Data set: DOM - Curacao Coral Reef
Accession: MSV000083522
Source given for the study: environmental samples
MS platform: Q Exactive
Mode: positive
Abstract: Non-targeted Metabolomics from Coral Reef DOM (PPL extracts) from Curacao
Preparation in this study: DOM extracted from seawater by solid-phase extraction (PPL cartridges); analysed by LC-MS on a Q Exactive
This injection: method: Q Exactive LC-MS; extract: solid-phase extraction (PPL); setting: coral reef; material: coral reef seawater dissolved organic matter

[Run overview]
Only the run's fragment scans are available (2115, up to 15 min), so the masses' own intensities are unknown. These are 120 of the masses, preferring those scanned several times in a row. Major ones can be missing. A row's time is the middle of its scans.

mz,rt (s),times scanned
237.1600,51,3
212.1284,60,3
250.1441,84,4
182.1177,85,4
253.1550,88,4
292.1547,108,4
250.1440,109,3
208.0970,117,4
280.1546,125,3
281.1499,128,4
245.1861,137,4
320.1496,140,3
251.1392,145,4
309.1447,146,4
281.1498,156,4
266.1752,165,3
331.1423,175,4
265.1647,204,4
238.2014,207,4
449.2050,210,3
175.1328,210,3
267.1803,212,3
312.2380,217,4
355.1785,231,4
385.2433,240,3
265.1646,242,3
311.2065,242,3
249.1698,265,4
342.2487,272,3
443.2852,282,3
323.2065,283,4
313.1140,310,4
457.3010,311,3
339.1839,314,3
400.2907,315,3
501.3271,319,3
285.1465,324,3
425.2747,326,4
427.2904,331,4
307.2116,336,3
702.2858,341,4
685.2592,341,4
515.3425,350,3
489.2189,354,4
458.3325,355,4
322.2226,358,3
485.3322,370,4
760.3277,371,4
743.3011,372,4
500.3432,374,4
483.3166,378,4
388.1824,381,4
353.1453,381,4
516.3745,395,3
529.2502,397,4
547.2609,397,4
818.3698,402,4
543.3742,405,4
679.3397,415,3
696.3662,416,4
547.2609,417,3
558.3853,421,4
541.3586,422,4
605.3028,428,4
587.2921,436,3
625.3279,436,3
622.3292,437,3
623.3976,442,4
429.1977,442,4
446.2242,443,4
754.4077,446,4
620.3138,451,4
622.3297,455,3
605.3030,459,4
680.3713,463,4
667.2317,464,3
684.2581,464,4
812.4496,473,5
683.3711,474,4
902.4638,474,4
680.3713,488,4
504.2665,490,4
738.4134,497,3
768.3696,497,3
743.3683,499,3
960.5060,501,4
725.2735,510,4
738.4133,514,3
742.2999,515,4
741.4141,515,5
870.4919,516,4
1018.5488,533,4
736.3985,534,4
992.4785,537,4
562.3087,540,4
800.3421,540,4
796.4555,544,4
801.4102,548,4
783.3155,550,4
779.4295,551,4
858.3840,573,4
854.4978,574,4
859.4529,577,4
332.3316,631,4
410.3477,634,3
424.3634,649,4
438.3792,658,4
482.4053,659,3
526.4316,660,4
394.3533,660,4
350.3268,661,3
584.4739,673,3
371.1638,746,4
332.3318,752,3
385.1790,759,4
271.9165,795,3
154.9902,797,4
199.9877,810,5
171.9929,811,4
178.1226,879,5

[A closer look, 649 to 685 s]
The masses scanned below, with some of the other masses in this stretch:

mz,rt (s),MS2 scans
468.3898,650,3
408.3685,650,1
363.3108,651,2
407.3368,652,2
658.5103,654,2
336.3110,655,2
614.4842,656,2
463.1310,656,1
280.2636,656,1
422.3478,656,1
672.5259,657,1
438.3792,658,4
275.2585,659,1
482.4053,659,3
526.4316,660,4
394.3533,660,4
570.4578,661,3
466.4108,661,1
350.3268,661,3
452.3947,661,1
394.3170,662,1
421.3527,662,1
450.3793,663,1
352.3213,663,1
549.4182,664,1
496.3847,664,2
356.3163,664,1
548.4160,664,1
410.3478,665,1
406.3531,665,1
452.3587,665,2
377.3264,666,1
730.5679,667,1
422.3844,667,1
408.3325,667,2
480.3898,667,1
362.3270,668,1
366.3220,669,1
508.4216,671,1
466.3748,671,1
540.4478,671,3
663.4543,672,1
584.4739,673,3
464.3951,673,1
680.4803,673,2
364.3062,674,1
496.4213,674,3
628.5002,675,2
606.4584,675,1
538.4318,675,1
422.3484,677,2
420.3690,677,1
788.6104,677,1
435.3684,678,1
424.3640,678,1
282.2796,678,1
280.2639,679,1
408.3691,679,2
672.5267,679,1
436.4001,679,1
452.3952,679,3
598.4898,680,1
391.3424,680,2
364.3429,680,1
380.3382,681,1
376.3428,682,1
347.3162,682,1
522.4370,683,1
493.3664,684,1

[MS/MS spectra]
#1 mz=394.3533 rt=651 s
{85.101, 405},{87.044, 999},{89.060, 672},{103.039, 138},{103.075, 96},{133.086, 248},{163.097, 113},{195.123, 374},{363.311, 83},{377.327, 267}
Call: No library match. Formula: undetermined. Precursor loses NH3 to 377.327. Fragments with one fitting formula: 133.086 C6H13O3+, 103.075 C5H11O2+, 103.039 C4H7O3+, 89.060 C4H9O2+, 87.044 C4H7O2+, 85.101 C6H13+.

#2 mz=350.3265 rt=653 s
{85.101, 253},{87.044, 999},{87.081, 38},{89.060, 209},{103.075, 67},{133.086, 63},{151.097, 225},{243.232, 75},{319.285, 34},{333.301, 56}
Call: Ion C19H44NO4+, likely [M+NH4]+ of C19H40O4; structure open. Estimated probability 0.96. Class: Organooxygen compounds.
Possible structures for C19H40O4 [M+NH4]+ (probability): 45% 2-[2-(2-tridecoxyethoxy)ethoxy]ethanol, CCCCCCCCCCCCCOCCOCCOCCO; 4% 2-[2-[2-(11-methyldodecoxy)ethoxy]ethoxy]ethanol, CC(C)CCCCCCCCCCOCCOCCOCCO; 51% something else
Annotated peaks: 333.301 = C19H41O4+; 151.097 = C6H15O4+; 103.075 = C5H11O2+; 87.044 = C4H7O2+; 85.101 = C6H13+

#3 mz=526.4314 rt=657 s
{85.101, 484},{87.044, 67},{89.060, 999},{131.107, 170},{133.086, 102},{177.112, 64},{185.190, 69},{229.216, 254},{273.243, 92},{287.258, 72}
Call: [M+NH4]+ of C27H56O8; a weak lead is CCCCCCCCCCOCCOCCOCCOCCOCCOCCOCCOC(C)C or something close to it. Estimated probability 0.50. Class: Organooxygen compounds.
Possible structures for C27H56O8 [M+NH4]+ (probability): 13% CCCCCCCCCCOCCOCCOCCOCCOCCOCCOCCOC(C)C; 87% something else
Annotated peaks: 287.258 = C17H35O3+; 273.243 = C16H33O3+; 229.216 = C14H29O2+; 185.190 = C12H25O+; 131.107 = C7H15O2+; 87.044 = C4H7O2+; 85.101 = C6H13+

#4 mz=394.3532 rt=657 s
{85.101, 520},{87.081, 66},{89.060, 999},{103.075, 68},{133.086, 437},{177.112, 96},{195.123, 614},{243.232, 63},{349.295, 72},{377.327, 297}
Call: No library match. Formula: undetermined. Precursor loses NH3 to 377.327. Fragments with one fitting formula: 133.086 C6H13O3+, 103.075 C5H11O2+, 89.060 C4H9O2+, 87.081 C5H11O+, 85.101 C6H13+.

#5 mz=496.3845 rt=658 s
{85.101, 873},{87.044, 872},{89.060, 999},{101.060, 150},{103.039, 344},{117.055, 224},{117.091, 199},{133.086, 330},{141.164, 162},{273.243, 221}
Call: Ion C25H54NO8+, likely [M+NH4]+ of C25H50O8; structure open. Estimated probability 0.91.
Annotated peaks: 273.243 = C16H33O3+; 141.164 = C10H21+; 133.086 = C6H13O3+; 117.091 = C6H13O2+; 117.055 = C5H9O3+; 103.039 = C4H7O3+; 101.060 = C5H9O2+; 89.060 = C4H9O2+; 87.044 = C4H7O2+; 85.101 = C6H13+

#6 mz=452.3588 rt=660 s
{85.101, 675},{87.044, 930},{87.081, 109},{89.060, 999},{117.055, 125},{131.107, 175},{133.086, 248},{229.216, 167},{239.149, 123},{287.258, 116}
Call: Best ion formula, uncertain: C23H50NO7+. Estimated probability 0.67.
Annotated peaks: 287.258 = C17H35O3+; 239.149 = C10H23O6+; 229.216 = C14H29O2+; 133.086 = C6H13O3+; 131.107 = C7H15O2+; 117.055 = C5H9O3+; 89.060 = C4H9O2+; 87.081 = C5H11O+; 87.044 = C4H7O2+; 85.101 = C6H13+

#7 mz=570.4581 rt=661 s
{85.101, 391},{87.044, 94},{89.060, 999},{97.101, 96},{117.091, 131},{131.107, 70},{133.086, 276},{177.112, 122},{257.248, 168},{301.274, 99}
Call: Ion C29H64NO9+, likely [M+NH4]+ of C29H60O9; structure open. Estimated probability 1.00. Class: Organooxygen compounds.
Possible structures for C29H60O9 [M+NH4]+ (probability): 24% CCCCCCCCCCCCCOCCOCCOCCOCCOCCOCCOCCOCCO; 4% CCCCCCCCCCCCOCCOCCOCCOCCOCCOCCOCCOCCOC; 3% CC(C)CCCCCCCCCCOCCOCCOCCOCCOCCOCCOCCOCCO; 69% something else
Annotated peaks: 301.274 = C18H37O3+; 257.248 = C16H33O2+; 177.112 = C8H17O4+; 133.086 = C6H13O3+; 131.107 = C7H15O2+; 117.091 = C6H13O2+; 97.101 = C7H13+; 89.060 = C4H9O2+; 87.044 = C4H7O2+; 85.101 = C6H13+

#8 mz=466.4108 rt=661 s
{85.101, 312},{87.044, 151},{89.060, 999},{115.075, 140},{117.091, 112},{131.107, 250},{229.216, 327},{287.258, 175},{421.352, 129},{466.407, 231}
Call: Ion C25H56NO6+, likely [M+NH4]+ of C25H52O6; structure open. Estimated probability 0.87.
Annotated peaks: 466.407 = precursor; 421.352 = C23H49O6+; 229.216 = C14H29O2+; 131.107 = C7H15O2+; 117.091 = C6H13O2+; 115.075 = C6H11O2+; 87.044 = C4H7O2+; 85.101 = C6H13+

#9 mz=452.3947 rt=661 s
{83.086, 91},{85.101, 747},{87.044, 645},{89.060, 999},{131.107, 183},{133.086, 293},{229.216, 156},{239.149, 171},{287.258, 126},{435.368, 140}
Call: Ion C24H54NO6+, likely [M+NH4]+ of C24H50O6; structure open. Estimated probability 0.87.
Annotated peaks: 435.368 = C24H51O6+; 239.149 = C10H23O6+; 229.216 = C14H29O2+; 131.107 = C7H15O2+; 87.044 = C4H7O2+; 85.101 = C6H13+; 83.086 = C6H11+

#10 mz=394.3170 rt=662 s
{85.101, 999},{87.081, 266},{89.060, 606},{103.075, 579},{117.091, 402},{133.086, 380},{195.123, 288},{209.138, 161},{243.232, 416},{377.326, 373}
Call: Ion C20H44NO6+, likely [M+NH4]+ of C20H40O6; structure open. Estimated probability 0.93. Class: Carboxylic acids and derivatives.
Annotated peaks: 243.232 = C15H31O2+; 209.138 = C9H21O5+; 195.123 = C8H19O5+; 133.086 = C6H13O3+; 117.091 = C6H13O2+; 103.075 = C5H11O2+; 89.060 = C4H9O2+; 87.081 = C5H11O+; 85.101 = C6H13+

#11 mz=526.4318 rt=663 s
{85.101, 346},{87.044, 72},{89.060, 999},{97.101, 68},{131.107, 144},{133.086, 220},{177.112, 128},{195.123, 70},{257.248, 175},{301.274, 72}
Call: Ion C27H60NO8+, likely [M+NH4]+ of C27H56O8; structure open. Estimated probability 0.89. Class: Organooxygen compounds. A better scan would help confirm this.
Possible structures for C27H56O8 [M+NH4]+ (probability): 10% CCCCCCCCCCOCCOCCOCCOCCOCCOCCOCCOC(C)C; 90% something else
Annotated peaks: 257.248 = C16H33O2+; 195.123 = C8H19O5+; 131.107 = C7H15O2+; 97.101 = C7H13+; 87.044 = C4H7O2+; 85.101 = C6H13+

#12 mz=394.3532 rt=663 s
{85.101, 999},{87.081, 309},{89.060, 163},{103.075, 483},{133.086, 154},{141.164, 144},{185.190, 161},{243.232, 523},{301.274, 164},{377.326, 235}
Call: Ion C21H48NO5+, likely [M+NH4]+ of C21H44O5; structure open. Estimated probability 0.96. Class: Organooxygen compounds.
Possible structures for C21H44O5 [M+NH4]+ (probability): 10% CCCCCCCCCCOCCOCC(C)OCC(C)OCC(C)O (in silico); 90% something else
Annotated peaks: 377.326 = C21H45O5+; 301.274 = C18H37O3+; 185.190 = C12H25O+; 141.164 = C10H21+; 103.075 = C5H11O2+; 87.081 = C5H11O+; 85.101 = C6H13+

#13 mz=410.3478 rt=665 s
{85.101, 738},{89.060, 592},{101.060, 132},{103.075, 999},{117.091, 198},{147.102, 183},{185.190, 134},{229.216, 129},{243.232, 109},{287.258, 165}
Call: Ion C21H48NO6+, likely [M+NH4]+ of C21H44O6; structure open. Estimated probability 0.94. Class: Organooxygen compounds.
Annotated peaks: 185.190 = C12H25O+; 147.102 = C7H15O3+; 117.091 = C6H13O2+; 103.075 = C5H11O2+; 101.060 = C5H9O2+; 85.101 = C6H13+

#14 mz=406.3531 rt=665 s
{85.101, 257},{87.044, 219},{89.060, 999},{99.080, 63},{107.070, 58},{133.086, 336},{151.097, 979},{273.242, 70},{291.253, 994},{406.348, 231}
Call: Best ion formula, uncertain: C22H48NO5+. Another ion of the same compound would help confirm this. Estimated probability 0.89.
Annotated peaks: 291.253 = C16H35O4+; 273.242 = C16H33O3+; 151.097 = C6H15O4+; 107.070 = C4H11O3+; 99.080 = C6H11O+; 87.044 = C4H7O2+; 85.101 = C6H13+

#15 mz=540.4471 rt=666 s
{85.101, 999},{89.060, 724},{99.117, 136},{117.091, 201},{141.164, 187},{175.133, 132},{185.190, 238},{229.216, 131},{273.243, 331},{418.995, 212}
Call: Ion C28H62NO8+, likely [M+NH4]+ of C28H58O8; structure open. Estimated probability 0.95. Class: Organooxygen compounds.
Annotated peaks: 273.243 = C16H33O3+; 229.216 = C14H29O2+; 185.190 = C12H25O+; 175.133 = C9H19O3+; 141.164 = C10H21+; 117.091 = C6H13O2+; 99.117 = C7H15+; 85.101 = C6H13+

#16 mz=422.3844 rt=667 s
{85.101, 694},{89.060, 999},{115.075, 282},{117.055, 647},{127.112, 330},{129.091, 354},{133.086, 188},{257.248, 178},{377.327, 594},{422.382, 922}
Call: Ion C23H52NO5+, likely [M+NH4]+ of C23H48O5; structure open. Estimated probability 0.91. Class: Organooxygen compounds.
Possible structures for C23H48O5 [M+NH4]+ (probability): 6% 2-[2-[2-(2-pentadecoxyethoxy)ethoxy]ethoxy]ethanol, CCCCCCCCCCCCCCCOCCOCCOCCOCCO; 5% CCCCCCCCCCCCOCCOCCOCCOCCOC(C)C; 89% something else
Annotated peaks: 422.382 = precursor; 377.327 = C21H45O5+; 129.091 = C7H13O2+; 127.112 = C8H15O+; 117.055 = C5H9O3+; 115.075 = C6H11O2+; 85.101 = C6H13+

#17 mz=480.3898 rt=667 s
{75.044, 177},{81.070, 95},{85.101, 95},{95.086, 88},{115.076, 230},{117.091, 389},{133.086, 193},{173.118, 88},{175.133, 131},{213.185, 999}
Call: Ion C25H54NO7+, likely [M+NH4]+ of C25H50O7; structure open. Estimated probability 0.97.
Annotated peaks: 213.185 = C13H25O2+; 175.133 = C9H19O3+; 173.118 = C9H17O3+; 117.091 = C6H13O2+; 115.076 = C6H11O2+; 95.086 = C7H11+; 85.101 = C6H13+; 81.070 = C6H9+; 75.044 = C3H7O2+

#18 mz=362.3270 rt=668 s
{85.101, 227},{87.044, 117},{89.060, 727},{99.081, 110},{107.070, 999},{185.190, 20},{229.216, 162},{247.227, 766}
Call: Ion C20H44NO4+, likely [M+NH4]+ of C20H40O4; structure open. Estimated probability 0.92.
Annotated peaks: 247.227 = C14H31O3+; 229.216 = C14H29O2+; 107.070 = C4H11O3+; 99.081 = C6H11O+; 87.044 = C4H7O2+; 85.101 = C6H13+

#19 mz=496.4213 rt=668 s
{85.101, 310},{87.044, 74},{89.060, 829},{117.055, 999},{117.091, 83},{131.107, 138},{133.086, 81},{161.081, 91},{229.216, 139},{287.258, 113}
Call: Ion C26H58NO7+, likely [M+NH4]+ of C26H54O7; structure open. Estimated probability 0.92. Class: Organooxygen compounds.
Possible structures for C26H54O7 [M+NH4]+ (probability): 11% 3,6,9,12,15,18-Hexaoxadotriacontan-1-ol, CCCCCCCCCCCCCCOCCOCCOCCOCCOCCOCCO; 5% CCCCCCCCCCCCCOCCOCCOCCOCCOCCOCCOC; 84% something else
Annotated peaks: 229.216 = C14H29O2+; 161.081 = C7H13O4+; 131.107 = C7H15O2+; 117.091 = C6H13O2+; 117.055 = C5H9O3+; 87.044 = C4H7O2+; 85.101 = C6H13+

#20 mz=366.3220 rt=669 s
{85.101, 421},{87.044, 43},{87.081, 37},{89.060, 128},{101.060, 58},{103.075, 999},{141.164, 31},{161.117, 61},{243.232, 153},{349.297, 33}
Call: Ion C19H44NO5+, likely [M+NH4]+ of C19H40O5; structure open. Estimated probability 0.99. Class: Organooxygen compounds.
Annotated peaks: 161.117 = C8H17O3+; 103.075 = C5H11O2+; 101.060 = C5H9O2+; 87.044 = C4H7O2+; 85.101 = C6H13+

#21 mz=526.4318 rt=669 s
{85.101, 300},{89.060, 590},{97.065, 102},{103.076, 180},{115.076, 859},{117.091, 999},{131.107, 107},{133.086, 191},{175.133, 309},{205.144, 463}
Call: [M+NH4]+ of C27H56O8; a weak lead is CCCCCCCCCCCCCOCCOCCOCCOCCOCCOCCOCCO or something close to it. Estimated probability 0.51. Class: Organooxygen compounds.
Annotated peaks: 205.144 = C10H21O4+; 175.133 = C9H19O3+; 131.107 = C7H15O2+; 117.091 = C6H13O2+; 115.076 = C6H11O2+; 103.076 = C5H11O2+; 97.065 = C6H9O+; 85.101 = C6H13+

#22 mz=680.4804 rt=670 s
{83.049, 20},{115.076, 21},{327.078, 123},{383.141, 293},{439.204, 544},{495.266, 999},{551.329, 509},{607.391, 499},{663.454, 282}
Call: Likely Tris(2,4-di-tert-butylphenyl)phosphate, CC(C)(C)c1ccc(OP(=O)(Oc2ccc(C(C)(C)C)cc2C(C)(C)C)Oc2ccc(C(C)(C)C)cc2C(C)(C)C)c(C(C)(C)C)c1 (C42H63O4P, [M+NH4]+). Estimated probability 0.84. Class: Organic phosphoric acids and derivatives.
Possible structures for C42H63O4P [M+NH4]+ (probability): 84% Tris(2,4-di-tert-butylphenyl)phosphate, CC(C)(C)c1ccc(OP(=O)(Oc2ccc(C(C)(C)C)cc2C(C)(C)C)Oc2ccc(C(C)(C)C)cc2C(C)(C)C)c(C(C)(C)C)c1; 16% something else
Annotated peaks: 663.454 = C42H64O4P+; 607.391 = C38H56O4P+; 551.329 = C34H48O4P+; 495.266 = C30H40O4P+; 439.204 = C26H32O4P+; 383.141 = C22H24O4P+; 327.078 = C18H16O4P+

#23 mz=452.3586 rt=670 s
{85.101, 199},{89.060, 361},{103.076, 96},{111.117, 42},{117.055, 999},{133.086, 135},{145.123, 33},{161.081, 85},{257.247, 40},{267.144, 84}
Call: [M+NH4]+ of C23H46O7; a weak lead is CCCCCCCCCCCCOCCOCCOCCOCCOCC(=O)OC or something close to it. Estimated probability 0.60. Class: Carboxylic acids and derivatives.
Annotated peaks: 267.144 = C11H23O7+; 161.081 = C7H13O4+; 133.086 = C6H13O3+; 117.055 = C5H9O3+; 111.117 = C8H15+; 103.076 = C5H11O2+; 89.060 = C4H9O2+; 85.101 = C6H13+

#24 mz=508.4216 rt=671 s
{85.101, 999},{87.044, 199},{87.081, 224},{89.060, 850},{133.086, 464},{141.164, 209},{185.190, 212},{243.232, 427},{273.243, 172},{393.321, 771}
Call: Ion C27H58NO7+, likely [M+NH4]+ of C27H54O7; structure open. Estimated probability 0.96. Class: Organooxygen compounds.
Annotated peaks: 393.321 = C21H45O6+; 273.243 = C16H33O3+; 243.232 = C15H31O2+; 185.190 = C12H25O+; 141.164 = C10H21+; 87.081 = C5H11O+; 87.044 = C4H7O2+; 85.101 = C6H13+

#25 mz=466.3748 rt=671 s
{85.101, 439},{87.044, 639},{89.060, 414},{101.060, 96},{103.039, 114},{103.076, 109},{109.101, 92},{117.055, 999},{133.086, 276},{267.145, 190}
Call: [M+NH4]+ of C24H48O7; a weak lead is CCCCCCCCCCCCCOCCOCCOCCOCCOCC(=O)OC or something close to it. Estimated probability 0.58. Class: Carboxylic acids and derivatives.
Annotated peaks: 267.145 = C11H23O7+; 117.055 = C5H9O3+; 109.101 = C8H13+; 103.076 = C5H11O2+; 103.039 = C4H7O3+; 101.060 = C5H9O2+; 87.044 = C4H7O2+; 85.101 = C6H13+

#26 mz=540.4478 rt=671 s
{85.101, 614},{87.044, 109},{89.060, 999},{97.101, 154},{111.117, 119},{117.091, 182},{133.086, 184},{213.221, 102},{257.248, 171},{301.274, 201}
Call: [M+NH4]+ of C28H58O8; a weak lead is CCCCCCCCCCCCCCOCCOCCOCCOCCOCCOCCOCCO or something close to it. Estimated probability 0.52. Class: Organooxygen compounds.
Possible structures for C28H58O8 [M+NH4]+ (probability): 16% CCCCCCCCCCCCCCOCCOCCOCCOCCOCCOCCOCCO; 6% CCCCCCCCCCCCOCC(C)OCC(C)OCCOCCOCCOCCOCCO; 78% something else
Annotated peaks: 257.248 = C16H33O2+; 213.221 = C14H29O+; 117.091 = C6H13O2+; 111.117 = C8H15+; 97.101 = C7H13+; 87.044 = C4H7O2+; 85.101 = C6H13+

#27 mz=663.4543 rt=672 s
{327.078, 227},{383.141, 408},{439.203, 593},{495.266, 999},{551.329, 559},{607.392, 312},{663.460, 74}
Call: Comes out with scan 22, and together they fit one molecule, C42H63O4P, as [M+NH4]+ there and [M+H]+ here. [M+H]+ of Tris(2,4-di-tert-butylphenyl)phosphate (C42H63O4P); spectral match. C(C)(C)(C)c1cc(C(C)(C)C)ccc1OP(=O)(Oc1ccc(C(C)(C)C)cc1C(C)(C)C)Oc1ccc(C(C)(C)C)cc1C(C)(C)C Stereochemistry is not determined. Compound class: Organic acids and derivatives / Organic phosphoric acids and derivatives.
Annotated peaks: 663.460 = precursor; 607.392 = C38H56O4P+; 551.329 = C34H48O4P+; 495.266 = C30H40O4P+; 439.203 = C26H32O4P+; 383.141 = C22H24O4P+

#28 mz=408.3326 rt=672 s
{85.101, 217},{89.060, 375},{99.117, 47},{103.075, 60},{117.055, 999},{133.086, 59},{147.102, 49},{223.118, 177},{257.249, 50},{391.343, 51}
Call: Likely methyl 2-[2-[2-(2-dodecoxyethoxy)ethoxy]ethoxy]acetate, CCCCCCCCCCCCOCCOCCOCCOCC(=O)OC or a close isomer (C21H42O6, [M+NH4]+). Estimated probability 0.71. Class: Carboxylic acids and derivatives.
Annotated peaks: 257.249 = C16H33O2+; 223.118 = C9H19O6+; 147.102 = C7H15O3+; 117.055 = C5H9O3+; 103.075 = C5H11O2+; 99.117 = C7H15+; 85.101 = C6H13+

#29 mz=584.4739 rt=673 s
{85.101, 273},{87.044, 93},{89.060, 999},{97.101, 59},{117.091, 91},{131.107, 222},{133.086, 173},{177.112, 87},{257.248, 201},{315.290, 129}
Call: [M+NH4]+ of C30H62O9; a weak lead is CCCCCCCCOCCOCCOCCOCCOCCOCCOCCOCCOCCCCCC or something close to it. Estimated probability 0.52. Class: Organooxygen compounds.
Annotated peaks: 315.290 = C19H39O3+; 257.248 = C16H33O2+; 177.112 = C8H17O4+; 133.086 = C6H13O3+; 131.107 = C7H15O2+; 117.091 = C6H13O2+; 97.101 = C7H13+; 89.060 = C4H9O2+; 87.044 = C4H7O2+; 85.101 = C6H13+

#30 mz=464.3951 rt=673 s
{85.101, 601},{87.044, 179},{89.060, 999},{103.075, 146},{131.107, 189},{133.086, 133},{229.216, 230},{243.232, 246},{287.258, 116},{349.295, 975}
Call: Ion C25H54NO6+, likely [M+NH4]+ of C25H50O6; structure open. Estimated probability 0.77.
Annotated peaks: 349.295 = C19H41O5+; 287.258 = C17H35O3+; 243.232 = C15H31O2+; 229.216 = C14H29O2+; 131.107 = C7H15O2+; 103.075 = C5H11O2+; 87.044 = C4H7O2+; 85.101 = C6H13+

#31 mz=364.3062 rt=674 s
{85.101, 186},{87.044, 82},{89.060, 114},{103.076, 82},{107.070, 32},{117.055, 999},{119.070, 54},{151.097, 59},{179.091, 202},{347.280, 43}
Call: [M+NH4]+ of C19H38O5; a weak lead is methyl 2-[2-(2-dodecoxyethoxy)ethoxy]acetate, CCCCCCCCCCCCOCCOCCOCC(=O)OC or something close to it. Estimated probability 0.54.
Annotated peaks: 347.280 = C19H39O5+; 179.091 = C7H15O5+; 151.097 = C6H15O4+; 119.070 = C5H11O3+; 117.055 = C5H9O3+; 103.076 = C5H11O2+; 87.044 = C4H7O2+; 85.101 = C6H13+

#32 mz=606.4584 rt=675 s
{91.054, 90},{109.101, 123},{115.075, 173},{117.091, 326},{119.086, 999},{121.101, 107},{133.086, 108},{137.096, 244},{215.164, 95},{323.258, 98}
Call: Ion C32H64NO9+, likely [M+NH4]+ of C32H60O9; structure open. Estimated probability 0.86.
Annotated peaks: 323.258 = C20H35O3+; 215.164 = C12H23O3+; 137.096 = C9H13O+; 121.101 = C9H13+; 119.086 = C9H11+; 117.091 = C6H13O2+; 115.075 = C6H11O2+; 109.101 = C8H13+; 91.054 = C7H7+

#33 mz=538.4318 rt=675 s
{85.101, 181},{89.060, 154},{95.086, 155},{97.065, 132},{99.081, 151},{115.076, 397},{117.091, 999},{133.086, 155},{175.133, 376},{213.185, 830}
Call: Best ion formula, uncertain: C28H60NO8+. This spectrum alone may not be enough to confirm it. Estimated probability 0.54.
Possible structures for C28H56O8 [M+NH4]+ (probability): 18% CCCCCCCCCCCCCCCOCCOCCOCCOCCOCCOCC(=O)OC; 82% something else
Annotated peaks: 213.185 = C13H25O2+; 175.133 = C9H19O3+; 117.091 = C6H13O2+; 115.076 = C6H11O2+; 99.081 = C6H11O+; 97.065 = C6H9O+; 95.086 = C7H11+; 85.101 = C6H13+

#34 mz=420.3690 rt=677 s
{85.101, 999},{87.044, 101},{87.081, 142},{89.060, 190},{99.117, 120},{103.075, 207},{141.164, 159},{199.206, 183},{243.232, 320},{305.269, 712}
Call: Ion C23H50NO5+, likely [M+NH4]+ of C23H46O5; structure open. Estimated probability 0.86.
Annotated peaks: 305.269 = C17H37O4+; 243.232 = C15H31O2+; 199.206 = C13H27O+; 141.164 = C10H21+; 103.075 = C5H11O2+; 99.117 = C7H15+; 87.081 = C5H11O+; 87.044 = C4H7O2+; 85.101 = C6H13+

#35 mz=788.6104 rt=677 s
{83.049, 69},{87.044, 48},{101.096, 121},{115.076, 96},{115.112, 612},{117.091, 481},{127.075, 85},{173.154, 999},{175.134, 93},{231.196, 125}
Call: Ion C40H86NO13+, likely [M+NH4]+ of C40H82O13; structure open. Estimated probability 0.87. Class: Organooxygen compounds.
Possible structures for C40H82O13 [M+NH4]+ (probability): 49% CCCCOCC(C)OCC(C)OCC(C)OCC(C)OCC(C)OCC(C)OCC(C)OCC(C)OCC(C)OCC(C)OCC(C)OCC(C)O; 15% CCCCOC(C)COC(C)COC(C)COC(C)COC(C)COC(C)COC(C)COC(C)COC(C)COC(C)COC(C)COC(C)CO; 36% something else
Annotated peaks: 231.196 = C13H27O3+; 175.134 = C9H19O3+; 173.154 = C10H21O2+; 127.075 = C7H11O2+; 117.091 = C6H13O2+; 115.112 = C7H15O+; 115.076 = C6H11O2+; 101.096 = C6H13O+; 87.044 = C4H7O2+; 83.049 = C5H7O+

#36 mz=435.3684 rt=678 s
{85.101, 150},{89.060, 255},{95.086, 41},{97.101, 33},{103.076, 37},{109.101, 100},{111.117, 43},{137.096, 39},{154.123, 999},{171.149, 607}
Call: Best ion formula, uncertain: C24H51O6+. Some main peaks are unassigned, so the spectrum may be mixed.

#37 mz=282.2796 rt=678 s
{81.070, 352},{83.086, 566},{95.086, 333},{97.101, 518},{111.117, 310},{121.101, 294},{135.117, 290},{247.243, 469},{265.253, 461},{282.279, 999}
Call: C18H35NO, seen as [M+H]+: FA 18:1 amide. Compound class: fatty acid amide.
Annotated peaks: 282.279 = precursor; 265.253 = C18H33O+; 247.243 = C18H31+; 135.117 = C10H15+; 121.101 = C9H13+; 111.117 = C8H15+; 97.101 = C7H13+; 95.086 = C7H11+; 83.086 = C6H11+; 81.070 = C6H9+

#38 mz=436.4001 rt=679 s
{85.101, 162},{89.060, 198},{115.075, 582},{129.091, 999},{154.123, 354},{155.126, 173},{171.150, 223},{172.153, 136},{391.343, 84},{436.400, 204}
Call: The ion is C24H54NO5+. A better scan would help confirm this. Estimated probability 0.93.
Annotated peaks: 436.400 = precursor; 391.343 = C22H47O5+; 154.123 = C9H16NO+; 129.091 = C7H13O2+; 115.075 = C6H11O2+; 85.101 = C6H13+

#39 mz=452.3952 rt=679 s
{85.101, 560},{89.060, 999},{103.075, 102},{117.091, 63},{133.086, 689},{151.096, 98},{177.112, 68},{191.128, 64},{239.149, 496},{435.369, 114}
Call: [M+NH4]+ of C24H50O6; a weak lead is CCCCCCCCCCCCCCOCCOCCOCCOCCOCCO or something close to it. Estimated probability 0.68. Class: Organooxygen compounds.
Annotated peaks: 435.369 = C24H51O6+; 239.149 = C10H23O6+; 191.128 = C9H19O4+; 151.096 = C6H15O4+; 117.091 = C6H13O2+; 103.075 = C5H11O2+; 85.101 = C6H13+

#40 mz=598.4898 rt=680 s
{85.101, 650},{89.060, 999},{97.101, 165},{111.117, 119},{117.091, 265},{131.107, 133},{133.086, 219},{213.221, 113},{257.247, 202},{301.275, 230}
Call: Ion C31H68NO9+, likely [M+NH4]+ of C31H64O9; structure open. Estimated probability 0.99. Class: Organooxygen compounds.
Possible structures for C31H64O9 [M+NH4]+ (probability): 9% CCCCCCCCCCCCOCCOCCOCCOCCOCCOCCOCCOCCOC(C)C; 4% CCCCCCCCCCCCOCC(C)OCC(C)OCC(C)OCCOCCOCCOCCOCCO; 87% something else
Annotated peaks: 301.275 = C18H37O3+; 257.247 = C16H33O2+; 213.221 = C14H29O+; 131.107 = C7H15O2+; 117.091 = C6H13O2+; 111.117 = C8H15+; 97.101 = C7H13+; 85.101 = C6H13+

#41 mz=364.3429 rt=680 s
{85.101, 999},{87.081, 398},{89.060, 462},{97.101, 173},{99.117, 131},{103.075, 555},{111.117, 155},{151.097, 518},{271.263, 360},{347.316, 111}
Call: Ion C20H46NO4+, likely [M+NH4]+ of C20H42O4; structure open. Estimated probability 0.90. Class: Organooxygen compounds.
Possible structures for C20H42O4 [M+NH4]+ (probability): 10% 2-[2-(2-tetradecoxyethoxy)ethoxy]ethanol, CCCCCCCCCCCCCCOCCOCCOCCO; 6% CCCCCCCCCCCCOCCOCC(C)OCC(C)O (in silico); 84% something else
Annotated peaks: 347.316 = C20H43O4+; 271.263 = C17H35O2+; 151.097 = C6H15O4+; 111.117 = C8H15+; 103.075 = C5H11O2+; 99.117 = C7H15+; 97.101 = C7H13+; 87.081 = C5H11O+; 85.101 = C6H13+

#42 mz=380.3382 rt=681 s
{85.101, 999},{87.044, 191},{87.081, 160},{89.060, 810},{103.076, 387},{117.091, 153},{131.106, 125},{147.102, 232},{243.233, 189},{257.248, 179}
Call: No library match. Formula: undetermined. Fragments with one fitting formula: 117.091 C6H13O2+, 103.076 C5H11O2+, 89.060 C4H9O2+, 87.081 C5H11O+, 87.044 C4H7O2+, 85.101 C6H13+.

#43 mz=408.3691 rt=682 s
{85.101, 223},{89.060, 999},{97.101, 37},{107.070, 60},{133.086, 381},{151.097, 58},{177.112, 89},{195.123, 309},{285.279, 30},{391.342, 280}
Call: [M+NH4]+ of C22H46O5; a weak lead is 2-[2-[2-(2-tetradecoxyethoxy)ethoxy]ethoxy]ethanol, CCCCCCCCCCCCCCOCCOCCOCCOCCO or something close to it. Estimated probability 0.69. Class: Organooxygen compounds.
Annotated peaks: 391.342 = C22H47O5+; 195.123 = C8H19O5+; 151.097 = C6H15O4+; 107.070 = C4H11O3+; 85.101 = C6H13+

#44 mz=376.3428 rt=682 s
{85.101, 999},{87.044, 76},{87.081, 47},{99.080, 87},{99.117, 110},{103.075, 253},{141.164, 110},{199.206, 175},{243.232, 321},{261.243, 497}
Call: Ion C21H46NO4+, likely [M+NH4]+ of C21H42O4; structure open. Estimated probability 0.86.
Annotated peaks: 261.243 = C15H33O3+; 243.232 = C15H31O2+; 199.206 = C13H27O+; 141.164 = C10H21+; 103.075 = C5H11O2+; 99.117 = C7H15+; 99.080 = C6H11O+; 87.081 = C5H11O+; 87.044 = C4H7O2+; 85.101 = C6H13+

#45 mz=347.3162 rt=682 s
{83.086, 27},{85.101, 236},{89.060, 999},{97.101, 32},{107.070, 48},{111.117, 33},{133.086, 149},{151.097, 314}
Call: Comes out with scan 41, and together they fit one molecule, C20H42O4, as [M+NH4]+ there and [M+H]+ here. Likely 2-[2-(2-tetradecoxyethoxy)ethoxy]ethanol, CCCCCCCCCCCCCCOCCOCCOCCO or a close isomer (C20H42O4, [M+H]+). Estimated probability 0.72. Class: Organooxygen compounds.
Annotated peaks: 151.097 = C6H15O4+; 107.070 = C4H11O3+; 85.101 = C6H13+

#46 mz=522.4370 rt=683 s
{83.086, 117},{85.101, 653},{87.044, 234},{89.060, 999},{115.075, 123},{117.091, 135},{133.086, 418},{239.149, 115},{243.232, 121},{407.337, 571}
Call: Ion C28H60NO7+, likely [M+NH4]+ of C28H56O7; structure open. Estimated probability 0.91.
Annotated peaks: 407.337 = C22H47O6+; 243.232 = C15H31O2+; 239.149 = C10H23O6+; 117.091 = C6H13O2+; 115.075 = C6H11O2+; 87.044 = C4H7O2+; 85.101 = C6H13+; 83.086 = C6H11+

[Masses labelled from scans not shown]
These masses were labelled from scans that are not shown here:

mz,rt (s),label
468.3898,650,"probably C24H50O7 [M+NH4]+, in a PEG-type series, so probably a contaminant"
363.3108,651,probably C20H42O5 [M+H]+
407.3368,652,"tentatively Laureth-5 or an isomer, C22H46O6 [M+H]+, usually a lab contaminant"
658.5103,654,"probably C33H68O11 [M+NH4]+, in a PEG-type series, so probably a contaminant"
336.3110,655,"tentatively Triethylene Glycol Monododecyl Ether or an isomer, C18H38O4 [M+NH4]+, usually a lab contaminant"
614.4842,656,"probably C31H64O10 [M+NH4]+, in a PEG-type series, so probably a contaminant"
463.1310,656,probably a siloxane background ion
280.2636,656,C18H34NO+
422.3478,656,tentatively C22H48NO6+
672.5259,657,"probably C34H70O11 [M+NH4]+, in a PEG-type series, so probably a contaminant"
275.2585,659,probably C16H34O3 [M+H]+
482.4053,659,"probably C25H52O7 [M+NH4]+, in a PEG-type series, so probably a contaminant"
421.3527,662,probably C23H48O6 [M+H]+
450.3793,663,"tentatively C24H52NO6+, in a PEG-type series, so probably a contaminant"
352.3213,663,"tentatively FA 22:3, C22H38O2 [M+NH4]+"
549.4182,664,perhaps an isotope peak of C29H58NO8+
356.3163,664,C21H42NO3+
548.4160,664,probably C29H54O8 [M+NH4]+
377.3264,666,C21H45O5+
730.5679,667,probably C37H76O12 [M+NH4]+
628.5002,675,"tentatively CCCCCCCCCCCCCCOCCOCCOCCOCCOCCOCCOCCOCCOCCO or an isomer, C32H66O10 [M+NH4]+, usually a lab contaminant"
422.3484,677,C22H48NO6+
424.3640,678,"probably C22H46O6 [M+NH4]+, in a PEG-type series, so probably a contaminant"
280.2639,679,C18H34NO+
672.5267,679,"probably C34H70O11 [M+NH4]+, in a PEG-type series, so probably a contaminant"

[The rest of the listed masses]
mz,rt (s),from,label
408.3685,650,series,"likely an ethoxylated polymer, in a series 44.026 Da apart in neutral mass"
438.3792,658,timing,probably [M+NH4]+ of the molecule that gives 421.3527 (C23H48O6)
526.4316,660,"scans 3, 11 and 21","tentatively CCCCCCCCCCOCCOCCOCCOCCOCCOCCOCCOC(C)C or an isomer, C27H56O8 [M+NH4]+, usually a lab contaminant"
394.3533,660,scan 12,"probably C21H44O5 [M+NH4]+, in a PEG-type series, so probably a contaminant"
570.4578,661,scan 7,"probably C29H60O9 [M+NH4]+, in a PEG-type series, so probably a contaminant"
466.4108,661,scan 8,"probably C25H52O6 [M+NH4]+, in a PEG-type series, so probably a contaminant"
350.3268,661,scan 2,"probably C19H40O4 [M+NH4]+, in a PEG-type series, so probably a contaminant"
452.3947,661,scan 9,"probably C24H50O6 [M+NH4]+, in a PEG-type series, so probably a contaminant"
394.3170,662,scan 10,probably C20H40O6 [M+NH4]+
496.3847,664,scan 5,probably C25H50O8 [M+NH4]+
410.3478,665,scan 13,"probably C21H44O6 [M+NH4]+, in a PEG-type series, so probably a contaminant"
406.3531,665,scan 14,"tentatively C22H48NO5+, in a PEG-type series, so probably a contaminant"
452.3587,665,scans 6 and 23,"tentatively CCCCCCCCCCCCOCCOCCOCCOCCOCC(=O)OC or an isomer, C23H46O7 [M+NH4]+, usually a lab contaminant"
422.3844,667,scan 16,"probably C23H48O5 [M+NH4]+, in a PEG-type series, so probably a contaminant"
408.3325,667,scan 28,"likely methyl 2-[2-[2-(2-dodecoxyethoxy)ethoxy]ethoxy]acetate or an isomer, C21H42O6 [M+NH4]+, usually a lab contaminant"
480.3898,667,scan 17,probably C25H50O7 [M+NH4]+
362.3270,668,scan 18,"probably C20H40O4 [M+NH4]+, in a PEG-type series, so probably a contaminant"
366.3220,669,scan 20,"probably C19H40O5 [M+NH4]+, in a PEG-type series, so probably a contaminant"
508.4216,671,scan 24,probably C27H54O7 [M+NH4]+
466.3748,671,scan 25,"tentatively CCCCCCCCCCCCCOCCOCCOCCOCCOCC(=O)OC or an isomer, C24H48O7 [M+NH4]+, usually a lab contaminant"
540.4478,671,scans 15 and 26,"tentatively CCCCCCCCCCCCCCOCCOCCOCCOCCOCCOCCOCCO or an isomer, C28H58O8 [M+NH4]+, usually a lab contaminant"
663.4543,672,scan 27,"putatively Tris(2,4-di-tert-butylphenyl)phosphate, C42H63O4P [M+H]+, usually a lab contaminant"
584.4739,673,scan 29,"tentatively CCCCCCCCOCCOCCOCCOCCOCCOCCOCCOCCOCCCCCC or an isomer, C30H62O9 [M+NH4]+, usually a lab contaminant"
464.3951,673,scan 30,probably C25H50O6 [M+NH4]+
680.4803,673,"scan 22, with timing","probably [M+NH4]+ of the molecule that gives 663.4543 (putatively Tris(2,4-di-tert-butylphenyl)phosphate), usually a lab contaminant"
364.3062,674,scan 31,"tentatively methyl 2-[2-(2-dodecoxyethoxy)ethoxy]acetate or an isomer, C19H38O5 [M+NH4]+, usually a lab contaminant"
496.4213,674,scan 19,"probably C26H54O7 [M+NH4]+, in a PEG-type series, so probably a contaminant"
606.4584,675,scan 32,probably C32H60O9 [M+NH4]+
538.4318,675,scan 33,"tentatively C28H60NO8+, in a PEG-type series, so probably a contaminant"
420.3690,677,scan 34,probably C23H46O5 [M+NH4]+
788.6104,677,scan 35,probably C40H82O13 [M+NH4]+
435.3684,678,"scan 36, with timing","probably [M+H]+ of the molecule that gives 452.3952 (tentatively CCCCCCCCCCCCCCOCCOCCOCCOCCOCCO or an isomer), usually a lab contaminant"
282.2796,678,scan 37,"putatively FA 18:1 amide, C18H35NO [M+H]+, usually a lab contaminant"
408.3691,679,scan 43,"tentatively 2-[2-[2-(2-tetradecoxyethoxy)ethoxy]ethoxy]ethanol or an isomer, C22H46O5 [M+NH4]+, usually a lab contaminant"
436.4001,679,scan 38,probably C24H54NO5+
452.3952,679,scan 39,"tentatively CCCCCCCCCCCCCCOCCOCCOCCOCCOCCO or an isomer, C24H50O6 [M+NH4]+, usually a lab contaminant"
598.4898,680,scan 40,"probably C31H64O9 [M+NH4]+, in a PEG-type series, so probably a contaminant"
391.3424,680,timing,"probably [M+H]+ of the molecule that gives 408.3691 (C22H46O5), usually a lab contaminant"
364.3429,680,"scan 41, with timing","probably [M+NH4]+ of the molecule that gives 347.3162 (likely 2-[2-(2-tetradecoxyethoxy)ethoxy]ethanol or an isomer), usually a lab contaminant"
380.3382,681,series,"likely an ethoxylated polymer, in a series 44.026 Da apart in neutral mass"
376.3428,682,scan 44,probably C21H42O4 [M+NH4]+
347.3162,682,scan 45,"likely 2-[2-(2-tetradecoxyethoxy)ethoxy]ethanol or an isomer, C20H42O4 [M+H]+, usually a lab contaminant"
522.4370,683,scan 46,probably C28H56O7 [M+NH4]+
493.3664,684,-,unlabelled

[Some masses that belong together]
- At 662 s, 2 masses probably come from one molecule, C23H48O6: 421.3527 [M+H]+ and 438.3792 [M+NH4]+.
- At 672 s, 2 masses probably come from one molecule, putatively Tris(2,4-di-tert-butylphenyl)phosphate (C42H63O4P), usually a lab contaminant: 663.4543 [M+H]+ and 680.4803 [M+NH4]+.
- At 679 s, 2 masses probably come from one molecule, tentatively 2-[2-[2-(2-tetradecoxyethoxy)ethoxy]ethoxy]ethanol or an isomer (C22H46O5), usually a lab contaminant: 408.3691 [M+NH4]+ and 391.3424 [M+H]+.
- At 679 s, 2 masses probably come from one molecule, tentatively CCCCCCCCCCCCCCOCCOCCOCCOCCOCCO or an isomer (C24H50O6), usually a lab contaminant: 452.3952 [M+NH4]+ and 435.3684 [M+H]+.
- At 682 s, 2 masses probably come from one molecule, likely 2-[2-(2-tetradecoxyethoxy)ethoxy]ethanol or an isomer (C20H42O4), usually a lab contaminant: 347.3162 [M+H]+ and 364.3429 [M+NH4]+.